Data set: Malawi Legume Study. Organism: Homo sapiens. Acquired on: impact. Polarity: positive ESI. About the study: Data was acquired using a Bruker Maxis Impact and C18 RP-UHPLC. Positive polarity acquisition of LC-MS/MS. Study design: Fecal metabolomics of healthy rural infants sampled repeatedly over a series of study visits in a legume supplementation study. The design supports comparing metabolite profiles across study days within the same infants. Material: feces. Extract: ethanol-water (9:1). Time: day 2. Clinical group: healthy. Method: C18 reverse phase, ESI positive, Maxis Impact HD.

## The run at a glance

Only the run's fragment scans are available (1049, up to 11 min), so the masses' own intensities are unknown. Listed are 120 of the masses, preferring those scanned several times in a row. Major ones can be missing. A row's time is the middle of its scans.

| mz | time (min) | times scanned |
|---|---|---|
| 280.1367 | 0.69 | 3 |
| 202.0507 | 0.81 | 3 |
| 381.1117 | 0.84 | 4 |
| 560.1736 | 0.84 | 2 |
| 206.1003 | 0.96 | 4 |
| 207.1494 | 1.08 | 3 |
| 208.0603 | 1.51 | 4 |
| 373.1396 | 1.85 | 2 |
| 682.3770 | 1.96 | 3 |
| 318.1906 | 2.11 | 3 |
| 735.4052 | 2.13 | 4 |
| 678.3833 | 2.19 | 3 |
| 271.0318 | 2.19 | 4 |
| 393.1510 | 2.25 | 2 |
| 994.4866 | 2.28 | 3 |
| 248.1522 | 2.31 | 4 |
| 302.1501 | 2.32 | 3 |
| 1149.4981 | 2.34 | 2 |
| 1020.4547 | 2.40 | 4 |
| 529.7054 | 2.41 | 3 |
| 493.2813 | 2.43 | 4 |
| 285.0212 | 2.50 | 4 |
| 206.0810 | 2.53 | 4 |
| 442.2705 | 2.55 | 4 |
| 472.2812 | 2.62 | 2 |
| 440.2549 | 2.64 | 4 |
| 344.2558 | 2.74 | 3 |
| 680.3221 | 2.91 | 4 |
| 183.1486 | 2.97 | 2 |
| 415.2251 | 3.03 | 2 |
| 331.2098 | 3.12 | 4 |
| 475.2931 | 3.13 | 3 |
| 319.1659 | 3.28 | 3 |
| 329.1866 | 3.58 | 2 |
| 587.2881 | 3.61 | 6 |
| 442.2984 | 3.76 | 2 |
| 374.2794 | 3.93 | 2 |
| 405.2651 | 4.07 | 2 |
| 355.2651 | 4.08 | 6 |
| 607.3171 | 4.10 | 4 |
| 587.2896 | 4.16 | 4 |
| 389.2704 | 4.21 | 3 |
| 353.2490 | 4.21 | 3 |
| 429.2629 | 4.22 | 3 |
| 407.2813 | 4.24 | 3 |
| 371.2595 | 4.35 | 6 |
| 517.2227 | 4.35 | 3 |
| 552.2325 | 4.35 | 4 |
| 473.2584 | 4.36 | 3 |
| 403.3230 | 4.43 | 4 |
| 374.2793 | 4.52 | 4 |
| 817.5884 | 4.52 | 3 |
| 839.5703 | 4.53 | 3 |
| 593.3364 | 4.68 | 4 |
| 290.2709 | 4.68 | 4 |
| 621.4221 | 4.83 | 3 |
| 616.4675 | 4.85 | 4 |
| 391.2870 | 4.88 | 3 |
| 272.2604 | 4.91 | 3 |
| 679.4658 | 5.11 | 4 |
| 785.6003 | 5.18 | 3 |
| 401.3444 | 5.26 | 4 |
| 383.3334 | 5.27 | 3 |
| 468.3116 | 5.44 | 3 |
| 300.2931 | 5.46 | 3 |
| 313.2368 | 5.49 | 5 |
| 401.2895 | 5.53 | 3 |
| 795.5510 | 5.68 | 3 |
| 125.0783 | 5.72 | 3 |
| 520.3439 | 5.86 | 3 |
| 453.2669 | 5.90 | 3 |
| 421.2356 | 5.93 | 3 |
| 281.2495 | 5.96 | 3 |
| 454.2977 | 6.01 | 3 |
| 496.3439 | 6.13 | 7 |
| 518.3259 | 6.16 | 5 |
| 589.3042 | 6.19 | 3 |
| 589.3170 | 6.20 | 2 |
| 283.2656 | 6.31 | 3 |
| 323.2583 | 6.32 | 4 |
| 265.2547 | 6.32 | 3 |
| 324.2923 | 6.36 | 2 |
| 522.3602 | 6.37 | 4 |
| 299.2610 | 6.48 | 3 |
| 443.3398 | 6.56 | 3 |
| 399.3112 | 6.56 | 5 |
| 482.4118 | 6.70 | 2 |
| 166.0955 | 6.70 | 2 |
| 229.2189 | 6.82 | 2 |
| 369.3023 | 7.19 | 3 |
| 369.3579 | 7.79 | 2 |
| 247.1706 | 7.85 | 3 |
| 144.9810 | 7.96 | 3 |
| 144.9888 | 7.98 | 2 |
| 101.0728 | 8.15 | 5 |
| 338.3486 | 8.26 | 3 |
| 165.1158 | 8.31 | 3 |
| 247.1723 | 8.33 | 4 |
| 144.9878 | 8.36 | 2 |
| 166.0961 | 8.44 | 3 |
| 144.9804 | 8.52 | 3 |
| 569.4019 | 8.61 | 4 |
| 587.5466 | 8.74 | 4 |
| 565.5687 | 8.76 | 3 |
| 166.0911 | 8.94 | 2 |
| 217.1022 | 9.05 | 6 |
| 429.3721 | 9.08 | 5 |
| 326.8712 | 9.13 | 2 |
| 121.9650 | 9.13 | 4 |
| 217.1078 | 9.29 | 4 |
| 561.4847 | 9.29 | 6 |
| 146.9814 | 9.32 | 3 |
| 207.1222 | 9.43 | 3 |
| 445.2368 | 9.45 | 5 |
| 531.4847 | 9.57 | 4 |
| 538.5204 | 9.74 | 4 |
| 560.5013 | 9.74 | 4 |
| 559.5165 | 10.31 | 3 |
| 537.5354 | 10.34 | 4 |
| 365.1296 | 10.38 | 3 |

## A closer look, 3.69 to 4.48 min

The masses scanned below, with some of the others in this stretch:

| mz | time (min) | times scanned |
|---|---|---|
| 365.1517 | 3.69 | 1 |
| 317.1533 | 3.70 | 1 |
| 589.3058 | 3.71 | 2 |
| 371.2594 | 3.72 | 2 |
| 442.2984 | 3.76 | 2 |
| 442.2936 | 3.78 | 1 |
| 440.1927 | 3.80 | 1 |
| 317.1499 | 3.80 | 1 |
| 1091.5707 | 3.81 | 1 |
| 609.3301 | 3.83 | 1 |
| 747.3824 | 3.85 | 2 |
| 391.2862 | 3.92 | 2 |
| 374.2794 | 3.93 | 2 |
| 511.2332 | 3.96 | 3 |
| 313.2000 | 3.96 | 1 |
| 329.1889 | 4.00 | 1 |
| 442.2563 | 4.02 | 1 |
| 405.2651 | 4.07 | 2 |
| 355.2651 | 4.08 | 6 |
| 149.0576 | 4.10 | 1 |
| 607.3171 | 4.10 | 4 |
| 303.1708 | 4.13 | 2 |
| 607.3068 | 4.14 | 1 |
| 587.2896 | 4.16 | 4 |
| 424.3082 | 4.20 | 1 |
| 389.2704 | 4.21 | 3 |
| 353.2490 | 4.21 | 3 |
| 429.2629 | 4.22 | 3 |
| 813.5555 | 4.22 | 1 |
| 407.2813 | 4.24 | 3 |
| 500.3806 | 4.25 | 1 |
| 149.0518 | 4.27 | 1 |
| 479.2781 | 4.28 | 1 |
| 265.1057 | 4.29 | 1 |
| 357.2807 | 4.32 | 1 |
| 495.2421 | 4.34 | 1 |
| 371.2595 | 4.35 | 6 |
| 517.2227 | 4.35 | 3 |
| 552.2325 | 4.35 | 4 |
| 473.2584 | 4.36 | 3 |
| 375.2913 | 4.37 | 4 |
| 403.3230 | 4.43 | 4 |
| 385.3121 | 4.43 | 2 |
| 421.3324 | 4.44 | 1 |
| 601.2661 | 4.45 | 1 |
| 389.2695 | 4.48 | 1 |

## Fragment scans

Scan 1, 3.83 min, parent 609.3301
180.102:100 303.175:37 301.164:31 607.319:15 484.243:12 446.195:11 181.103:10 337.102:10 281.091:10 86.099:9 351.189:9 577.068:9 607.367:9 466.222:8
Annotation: Best ion formula, uncertain: C33H45N4O7+. Class: Tetrapyrroles and derivatives.
Peaks:
484.243 C26H34N3O6+
466.222 C27H32NO6+
337.102 C15H17N2O7+
303.175 C22H23O+
281.091 C16H13N2O3+
180.102 C10H14NO2+

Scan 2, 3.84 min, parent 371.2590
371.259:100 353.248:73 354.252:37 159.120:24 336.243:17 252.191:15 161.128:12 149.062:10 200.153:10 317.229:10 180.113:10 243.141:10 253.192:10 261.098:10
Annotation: Ion formula C24H35O3+; adduct and structure open.

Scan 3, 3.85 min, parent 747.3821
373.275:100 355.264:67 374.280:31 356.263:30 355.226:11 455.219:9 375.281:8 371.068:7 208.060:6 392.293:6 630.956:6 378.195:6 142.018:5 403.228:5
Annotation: Ion C36H59O16+, likely [M+H]+ of C36H58O16; structure open. Class: Steroids and steroid derivatives.
Peaks:
403.228 C27H31O3+
373.275 C24H37O3+
355.264 C24H35O2+
355.226 C23H31O3+

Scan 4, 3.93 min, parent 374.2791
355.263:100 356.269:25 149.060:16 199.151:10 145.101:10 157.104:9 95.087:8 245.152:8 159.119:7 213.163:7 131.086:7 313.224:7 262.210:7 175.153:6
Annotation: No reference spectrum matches. Candidate ion formulas, none certain: C22H36N3O2+, score 0.36. Small ions: 131.086 C10H11+.

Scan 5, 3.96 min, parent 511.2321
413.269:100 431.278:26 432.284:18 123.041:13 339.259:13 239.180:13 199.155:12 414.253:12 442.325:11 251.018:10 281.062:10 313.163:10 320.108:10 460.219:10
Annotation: Ion C24H40NaO8S+, likely [M+Na]+ of C24H40O8S; structure open. A better scan would help confirm this.
Peaks:
431.278 C24H40NaO5+ (SO3 lost)
413.269 C24H38NaO4+ (H2O4S lost)
123.041 C5H8NaO2+

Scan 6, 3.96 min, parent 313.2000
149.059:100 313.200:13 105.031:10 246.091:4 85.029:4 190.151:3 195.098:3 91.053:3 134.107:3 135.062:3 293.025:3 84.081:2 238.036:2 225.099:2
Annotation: Best ion formula, uncertain: C17H29O5+. A better scan would help confirm this.
Peaks:
313.200 C17H29O5+ precursor
149.059 C9H9O2+
Ranked candidates for C17H28O5 [M+H]+:
Arteether, CCOC1OC2OC3(C)CCC4C(C)CCC(C1C)C24OO3 (0.18)
7-O-methylkoninginin D, CCCCCCC(O)C1CC(OC)C2=C(O1)C(O)CCC2=O (0.03)
none of these (0.79)

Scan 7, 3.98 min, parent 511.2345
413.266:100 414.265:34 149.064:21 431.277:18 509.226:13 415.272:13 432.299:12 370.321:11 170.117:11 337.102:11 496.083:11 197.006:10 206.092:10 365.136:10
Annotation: Ion C24H40NaO8S+, likely [M+Na]+ of C24H40O8S; structure open. Class: Steroids and steroid derivatives.
Peaks:
431.277 C24H40NaO5+ (SO3 lost)
413.266 C24H38NaO4+ (H2O4S lost)
149.064 C6H13O2S+

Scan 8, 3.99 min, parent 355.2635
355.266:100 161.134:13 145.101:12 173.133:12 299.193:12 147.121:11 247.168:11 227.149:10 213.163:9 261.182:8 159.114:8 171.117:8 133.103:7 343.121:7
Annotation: Best ion formula, uncertain: C24H35O2+.

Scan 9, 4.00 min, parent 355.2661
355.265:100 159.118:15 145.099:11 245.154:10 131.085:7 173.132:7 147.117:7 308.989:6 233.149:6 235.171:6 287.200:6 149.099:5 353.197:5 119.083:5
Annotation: Ion formula C24H35O2+; adduct and structure open. A better scan would help confirm this.

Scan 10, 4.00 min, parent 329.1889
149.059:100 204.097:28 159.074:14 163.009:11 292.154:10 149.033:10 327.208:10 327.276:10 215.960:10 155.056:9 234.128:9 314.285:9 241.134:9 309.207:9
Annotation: Ion C19H25N2O3+, likely [M+H]+ of C19H24N2O3; structure open. A better scan would help confirm this.
Peaks:
241.134 C15H17N2O+ (C4H8O2 lost)
234.128 C17H16N+
149.059 C9H9O2+
149.033 C7H5N2O2+

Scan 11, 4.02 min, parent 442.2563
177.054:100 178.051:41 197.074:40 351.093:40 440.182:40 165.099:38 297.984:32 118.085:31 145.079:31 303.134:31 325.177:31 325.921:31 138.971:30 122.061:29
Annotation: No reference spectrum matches. No formula scored well. Small ions: 122.061 C7H8NO+, 118.085 C5H12NO2+.

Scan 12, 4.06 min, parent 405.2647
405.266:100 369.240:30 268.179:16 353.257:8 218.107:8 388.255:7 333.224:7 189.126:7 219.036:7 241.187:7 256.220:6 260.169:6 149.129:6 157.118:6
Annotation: Best ion formula, uncertain: C24H37O5+.

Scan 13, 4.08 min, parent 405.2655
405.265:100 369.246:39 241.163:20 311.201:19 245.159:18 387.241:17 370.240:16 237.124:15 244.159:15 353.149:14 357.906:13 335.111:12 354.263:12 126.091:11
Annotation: Ion formula C24H37O5+; adduct and structure open. A better scan would help confirm this.

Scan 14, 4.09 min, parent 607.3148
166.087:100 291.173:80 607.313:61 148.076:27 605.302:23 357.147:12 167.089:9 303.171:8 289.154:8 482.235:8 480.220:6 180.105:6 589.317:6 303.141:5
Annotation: Ion C33H43N4O7+, likely [M+H]+ of C33H42N4O7; structure open.
Peaks:
607.313 C33H43N4O7+ precursor
482.235 C31H32NO4+
480.220 C31H30NO4+
303.171 C17H23N2O3+
291.173 C21H23O+
289.154 C16H21N2O3+
166.087 C9H12NO2+
148.076 C9H10NO+

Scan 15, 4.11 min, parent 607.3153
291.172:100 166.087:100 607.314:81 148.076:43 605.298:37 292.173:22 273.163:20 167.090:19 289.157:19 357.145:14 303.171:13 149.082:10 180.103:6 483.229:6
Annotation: Best ion formula, uncertain: C33H43N4O7+. Class: Tetrapyrroles and derivatives.
Peaks:
607.314 C33H43N4O7+ precursor
483.229 C30H31N2O4+
357.145 C19H21N2O5+
303.171 C17H23N2O3+
291.172 C16H23N2O3+
273.163 C21H21+
180.103 C10H14NO2+
166.087 C9H12NO2+
148.076 C9H10NO+

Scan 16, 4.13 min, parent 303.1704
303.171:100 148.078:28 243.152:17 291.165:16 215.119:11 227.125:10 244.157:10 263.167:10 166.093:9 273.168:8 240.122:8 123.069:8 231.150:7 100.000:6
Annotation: Best ion formula, uncertain: C17H23N2O3+.

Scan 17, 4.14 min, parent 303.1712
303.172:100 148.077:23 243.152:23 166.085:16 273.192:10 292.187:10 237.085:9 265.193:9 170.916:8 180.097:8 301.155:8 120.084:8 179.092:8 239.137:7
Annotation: Ion formula C17H23N2O3+; adduct and structure open. A better scan would help confirm this.

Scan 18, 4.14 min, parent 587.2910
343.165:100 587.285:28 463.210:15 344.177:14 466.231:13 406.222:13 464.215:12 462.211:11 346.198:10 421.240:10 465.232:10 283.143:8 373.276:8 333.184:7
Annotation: Best ion formula, uncertain: C33H39N4O6+. A better scan would help confirm this.
Peaks:
587.285 C33H39N4O6+ precursor
466.231 C26H32N3O5+
465.232 C29H29N4O2+
464.215 C26H30N3O5+
463.210 C28H31O6+
406.222 C22H32NO6+
346.198 C15H28N3O6+
344.177 C22H22N3O+
343.165 C19H23N2O4+
333.184 C23H25O2+
283.143 C17H19N2O2+
Ranked candidates for C33H38N4O6 [M+H]+:
C=CC1=C(C)C(Cc2[nH]c(C=c3[nH]c(=CC4=NC(=O)C(C)C4=CC)c(C)c3CCC(=O)O)c(CCC(=O)O)c2C)NC1=O (0.29)
none of these (0.71)

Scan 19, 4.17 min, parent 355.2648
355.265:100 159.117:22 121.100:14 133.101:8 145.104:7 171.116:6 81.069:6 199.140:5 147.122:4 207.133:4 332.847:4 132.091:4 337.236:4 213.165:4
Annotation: Best ion formula, uncertain: C24H35O2+.

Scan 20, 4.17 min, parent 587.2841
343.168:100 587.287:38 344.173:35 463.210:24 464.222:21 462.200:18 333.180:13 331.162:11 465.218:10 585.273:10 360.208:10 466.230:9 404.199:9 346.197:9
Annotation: Ion C33H39N4O6+, likely [M+H]+ of C33H38N4O6; structure open. Class: Tetrapyrroles and derivatives.
Peaks:
587.287 C33H39N4O6+ precursor
465.218 C30H29N2O3+
463.210 C28H31O6+
462.200 C26H28N3O5+
360.208 C23H26N3O+
346.197 C15H28N3O6+
333.180 C18H25N2O4+
331.162 C13H23N4O6+

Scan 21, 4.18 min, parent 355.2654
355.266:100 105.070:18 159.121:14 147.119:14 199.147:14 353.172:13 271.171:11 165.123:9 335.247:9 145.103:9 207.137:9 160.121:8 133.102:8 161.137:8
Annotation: Ion formula C24H35O2+; adduct and structure open. A better scan would help confirm this.

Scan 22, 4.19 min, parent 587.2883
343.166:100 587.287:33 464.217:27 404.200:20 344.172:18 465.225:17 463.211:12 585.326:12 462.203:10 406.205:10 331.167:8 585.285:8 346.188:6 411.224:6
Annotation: Best ion formula, uncertain: C33H39N4O6+.
Peaks:
587.287 C33H39N4O6+ precursor
465.225 C28H33O6+
464.217 C26H30N3O5+
463.211 C28H31O6+
462.203 C26H28N3O5+
411.224 C19H31N4O6+
343.166 C19H23N2O4+
Ranked candidates for C33H38N4O6 [M+H]+:
C=CC1=C(C)C(Cc2[nH]c(C=c3[nH]c(=CC4=NC(=O)C(C)C4=CC)c(C)c3CCC(=O)O)c(CCC(=O)O)c2C)NC1=O (0.14)
Phycourobilin, C=CC1=C(C)C(CC2=NC(=Cc3[nH]c(CC4NC(=O)C(C)=C4C=C)c(C)c3CCC(=O)O)C(CCC(=O)O)=C2C)NC1=O (0.04)
none of these (0.82)

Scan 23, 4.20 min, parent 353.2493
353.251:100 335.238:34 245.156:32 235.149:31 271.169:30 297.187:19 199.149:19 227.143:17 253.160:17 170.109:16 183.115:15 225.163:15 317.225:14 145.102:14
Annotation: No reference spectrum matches. No formula scored well. Precursor loses H2O to 335.238, C4H8 to 297.187. Small ions: 145.102 C11H13+.

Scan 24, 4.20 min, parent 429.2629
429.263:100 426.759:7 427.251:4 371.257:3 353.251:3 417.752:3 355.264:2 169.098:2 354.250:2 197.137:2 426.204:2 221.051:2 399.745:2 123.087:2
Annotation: Best ion formula, uncertain: C24H38NaO5+. A better scan would help confirm this.

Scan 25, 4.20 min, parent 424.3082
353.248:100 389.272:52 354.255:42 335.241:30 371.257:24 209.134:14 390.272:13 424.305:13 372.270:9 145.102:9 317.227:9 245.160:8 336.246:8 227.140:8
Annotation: Ion formula C24H42NO5+; adduct and structure open. Class: Steroids and steroid derivatives. A better scan would help confirm this.
Peaks:
424.305 C24H42NO5+ precursor
371.257 C24H35O3+ (2 H2O + NH3 lost)
353.248 C24H33O2+
209.134 C16H17+
145.102 C11H13+

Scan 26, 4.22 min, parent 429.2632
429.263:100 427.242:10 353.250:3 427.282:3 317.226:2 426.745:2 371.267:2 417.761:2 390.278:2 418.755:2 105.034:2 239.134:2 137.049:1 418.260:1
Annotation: Best ion formula, uncertain: C24H38NaO5+. A better scan would help confirm this.

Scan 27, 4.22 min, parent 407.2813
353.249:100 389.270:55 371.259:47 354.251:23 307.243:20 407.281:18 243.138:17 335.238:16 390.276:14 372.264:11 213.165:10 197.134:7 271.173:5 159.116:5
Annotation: C24H38O5, [M+H]+: 3-alpha-7-beta-12-keto or an isomer (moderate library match). CC(CCC(=O)O)C1CCC2C3C(O)CC4CC(O)CCC4(C)C3CC(=O)C12C. Compound class: Lipids and lipid-like molecules / Steroids and steroid derivatives.
Peaks:
407.281 C24H39O5+ precursor
389.270 C24H37O4+ (H2O lost)
371.259 C24H35O3+ (2 H2O lost)
353.249 C24H33O2+ (3 H2O lost)
335.238 C24H31O+
307.243 C23H31+
213.165 C16H21+
197.134 C15H17+
159.116 C12H15+

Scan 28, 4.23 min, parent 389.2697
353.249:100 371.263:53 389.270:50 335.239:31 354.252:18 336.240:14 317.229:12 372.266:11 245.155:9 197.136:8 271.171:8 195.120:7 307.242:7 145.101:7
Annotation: Appears at about the same time as scan 27, and the two masses fit one molecule, C24H38O5, as [M+H]+ there and [M+H-H2O]+ here. From this scan alone: Tentatively 7-Ketodeoxycholic acid, CC(CCC(=O)O)C1CCC2C3C(=O)CC4CC(O)CCC4(C)C3CC(O)C12C (C24H38O5, [M+H-H2O]+). Class: Steroids and steroid derivatives.
Peaks:
389.270 C24H37O4+ precursor
353.249 C24H33O2+ (2 H2O lost)
335.239 C24H31O+ (3 H2O lost)
317.229 C24H29+
307.242 C23H31+
271.171 C18H23O2+
245.155 C16H21O2+
145.101 C11H13+
Ranked candidates:
7-Ketodeoxycholic acid, CC(CCC(=O)O)C1CCC2C3C(=O)CC4CC(O)CCC4(C)C3CC(O)C12C as [M+H-H2O]+ (0.70)
CC(CCC(=O)O)C1CCC2C3=CCC4CC(O)CCC4(C)C3=CC(O)C21C as [M+H]+ (0.04)
none of these (0.26)

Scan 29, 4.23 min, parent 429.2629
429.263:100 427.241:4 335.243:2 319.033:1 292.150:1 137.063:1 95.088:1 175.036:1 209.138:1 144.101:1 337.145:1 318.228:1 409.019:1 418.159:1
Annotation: Comes out with scan 27, and the two masses fit one molecule, C24H38O5, as [M+H]+ there and [M+Na]+ here. The ion is then C24H38NaO5+.

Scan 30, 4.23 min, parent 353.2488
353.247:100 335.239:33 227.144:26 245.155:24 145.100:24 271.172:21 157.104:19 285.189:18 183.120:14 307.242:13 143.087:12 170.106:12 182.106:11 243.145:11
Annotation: Best ion formula, uncertain: C24H33O2+. Possibly formed in the source.

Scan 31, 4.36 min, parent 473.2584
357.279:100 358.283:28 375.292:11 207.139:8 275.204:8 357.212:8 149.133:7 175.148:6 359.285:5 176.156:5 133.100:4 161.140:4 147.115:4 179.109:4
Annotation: Ion formula C24H41O7S+; adduct and structure open.

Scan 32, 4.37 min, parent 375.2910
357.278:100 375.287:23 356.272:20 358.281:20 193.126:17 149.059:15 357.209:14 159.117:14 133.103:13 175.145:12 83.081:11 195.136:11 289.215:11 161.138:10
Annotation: Best ion formula, uncertain: C24H39O3+.
Peaks:
375.287 C24H39O3+ precursor
357.278 C24H37O2+ (H2O lost)
289.215 C19H29O2+ (C5H10O lost)
159.117 C12H15+
149.059 C9H9O2+

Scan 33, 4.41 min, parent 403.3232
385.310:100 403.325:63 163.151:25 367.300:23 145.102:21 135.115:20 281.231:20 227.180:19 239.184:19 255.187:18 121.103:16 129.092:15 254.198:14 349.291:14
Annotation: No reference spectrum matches. Candidate ion formulas, none certain: C26H43O3+, score 0.72. Assuming C26H43O3+: fragments: 385.310 C26H41O2+, 367.300 C26H39O+, 349.291 C26H37+, 227.180 C17H23+, 145.102 C11H13+, 129.092 C7H13O2+. Precursor loses 2 H2O to 367.300, 3 H2O to 349.291.

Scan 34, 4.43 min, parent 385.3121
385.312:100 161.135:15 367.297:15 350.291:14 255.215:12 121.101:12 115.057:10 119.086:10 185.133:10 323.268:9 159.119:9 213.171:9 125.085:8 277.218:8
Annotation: Best ion formula, uncertain: C26H41O2+. A better scan would help confirm this.

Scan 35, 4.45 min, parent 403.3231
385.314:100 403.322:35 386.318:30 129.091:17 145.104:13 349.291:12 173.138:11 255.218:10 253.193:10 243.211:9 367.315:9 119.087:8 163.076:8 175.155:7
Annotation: Best ion formula, uncertain: C26H43O3+.

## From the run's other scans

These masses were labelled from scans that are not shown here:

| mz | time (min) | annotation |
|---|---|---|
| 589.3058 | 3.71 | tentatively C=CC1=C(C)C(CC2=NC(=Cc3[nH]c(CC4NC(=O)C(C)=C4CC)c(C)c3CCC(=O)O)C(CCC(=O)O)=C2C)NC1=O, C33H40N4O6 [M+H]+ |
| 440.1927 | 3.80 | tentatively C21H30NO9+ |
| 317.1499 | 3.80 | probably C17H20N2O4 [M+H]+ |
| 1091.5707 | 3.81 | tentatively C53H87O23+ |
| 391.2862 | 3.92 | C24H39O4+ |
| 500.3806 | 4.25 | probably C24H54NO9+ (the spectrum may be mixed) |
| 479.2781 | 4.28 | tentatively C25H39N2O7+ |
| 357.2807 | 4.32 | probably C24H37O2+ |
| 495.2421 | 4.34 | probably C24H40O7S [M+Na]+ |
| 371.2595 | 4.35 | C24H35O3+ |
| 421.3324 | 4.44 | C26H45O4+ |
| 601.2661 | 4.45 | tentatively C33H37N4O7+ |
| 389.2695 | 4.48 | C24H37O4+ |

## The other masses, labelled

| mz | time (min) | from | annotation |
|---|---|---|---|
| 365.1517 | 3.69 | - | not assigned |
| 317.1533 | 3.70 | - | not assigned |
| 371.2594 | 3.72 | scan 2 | probably C24H35O3+ |
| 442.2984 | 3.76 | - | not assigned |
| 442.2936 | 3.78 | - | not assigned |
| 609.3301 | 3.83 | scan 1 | tentatively C33H45N4O7+ |
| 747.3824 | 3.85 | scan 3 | probably C36H58O16 [M+H]+ |
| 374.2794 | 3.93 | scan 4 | not assigned |
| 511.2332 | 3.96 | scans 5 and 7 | probably C24H40O8S [M+Na]+ |
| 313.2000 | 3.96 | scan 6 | tentatively C17H29O5+ |
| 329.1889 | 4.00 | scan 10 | probably C19H24N2O3 [M+H]+ |
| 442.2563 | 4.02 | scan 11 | not assigned |
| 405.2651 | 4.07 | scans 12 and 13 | tentatively C24H37O5+ |
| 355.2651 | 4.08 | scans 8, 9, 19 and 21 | tentatively C24H35O2+ |
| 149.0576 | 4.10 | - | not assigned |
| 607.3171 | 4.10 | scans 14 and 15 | probably C33H42N4O7 [M+H]+ |
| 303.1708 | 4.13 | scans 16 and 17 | tentatively C17H23N2O3+ |
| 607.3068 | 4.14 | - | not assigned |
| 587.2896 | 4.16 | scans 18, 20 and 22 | probably C33H38N4O6 [M+H]+ |
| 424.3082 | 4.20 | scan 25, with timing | probably [M+NH4]+ of the molecule that gives 407.2813 (tentatively 3-alpha-7-beta-12-keto or an isomer) |
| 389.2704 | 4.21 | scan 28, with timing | tentatively 7-Ketodeoxycholic acid, C24H38O5 [M+H-H2O]+, though it may just be [M+H-H2O]+ of the molecule that gives 407.2813 (tentatively 3-alpha-7-beta-12-keto or an isomer) |
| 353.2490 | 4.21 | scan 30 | tentatively C24H33O2+ |
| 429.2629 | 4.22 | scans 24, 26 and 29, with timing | probably [M+Na]+ of the molecule that gives 407.2813 (tentatively 3-alpha-7-beta-12-keto or an isomer) |
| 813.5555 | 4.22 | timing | probably [2M+H]+ of the molecule that gives 407.2813 (tentatively 3-alpha-7-beta-12-keto or an isomer) |
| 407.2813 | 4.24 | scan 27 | tentatively 3-alpha-7-beta-12-keto or an isomer, C24H38O5 [M+H]+ |
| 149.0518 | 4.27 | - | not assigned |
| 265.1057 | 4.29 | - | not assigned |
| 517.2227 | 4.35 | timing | probably [M+2Na-H]+ of the molecule that gives 495.2421 (C24H40O7S) |
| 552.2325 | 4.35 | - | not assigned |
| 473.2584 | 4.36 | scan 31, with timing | probably [M+H]+ of the molecule that gives 495.2421 (C24H40O7S) |
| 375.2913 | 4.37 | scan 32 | tentatively C24H39O3+ |
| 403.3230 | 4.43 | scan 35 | tentatively C26H43O3+ |
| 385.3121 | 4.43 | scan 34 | tentatively C26H41O2+ |

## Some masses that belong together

- At 4.24 min, 4 masses probably come from one molecule, tentatively 3-alpha-7-beta-12-keto or an isomer (C24H38O5): 407.2813 [M+H]+, 429.2629 [M+Na]+, 424.3082 [M+NH4]+ and 813.5555 [2M+H]+.
- At 4.34 min, 3 masses probably come from one molecule, C24H40O7S: 495.2421 [M+Na]+, 473.2584 [M+H]+ and 517.2227 [M+2Na-H]+.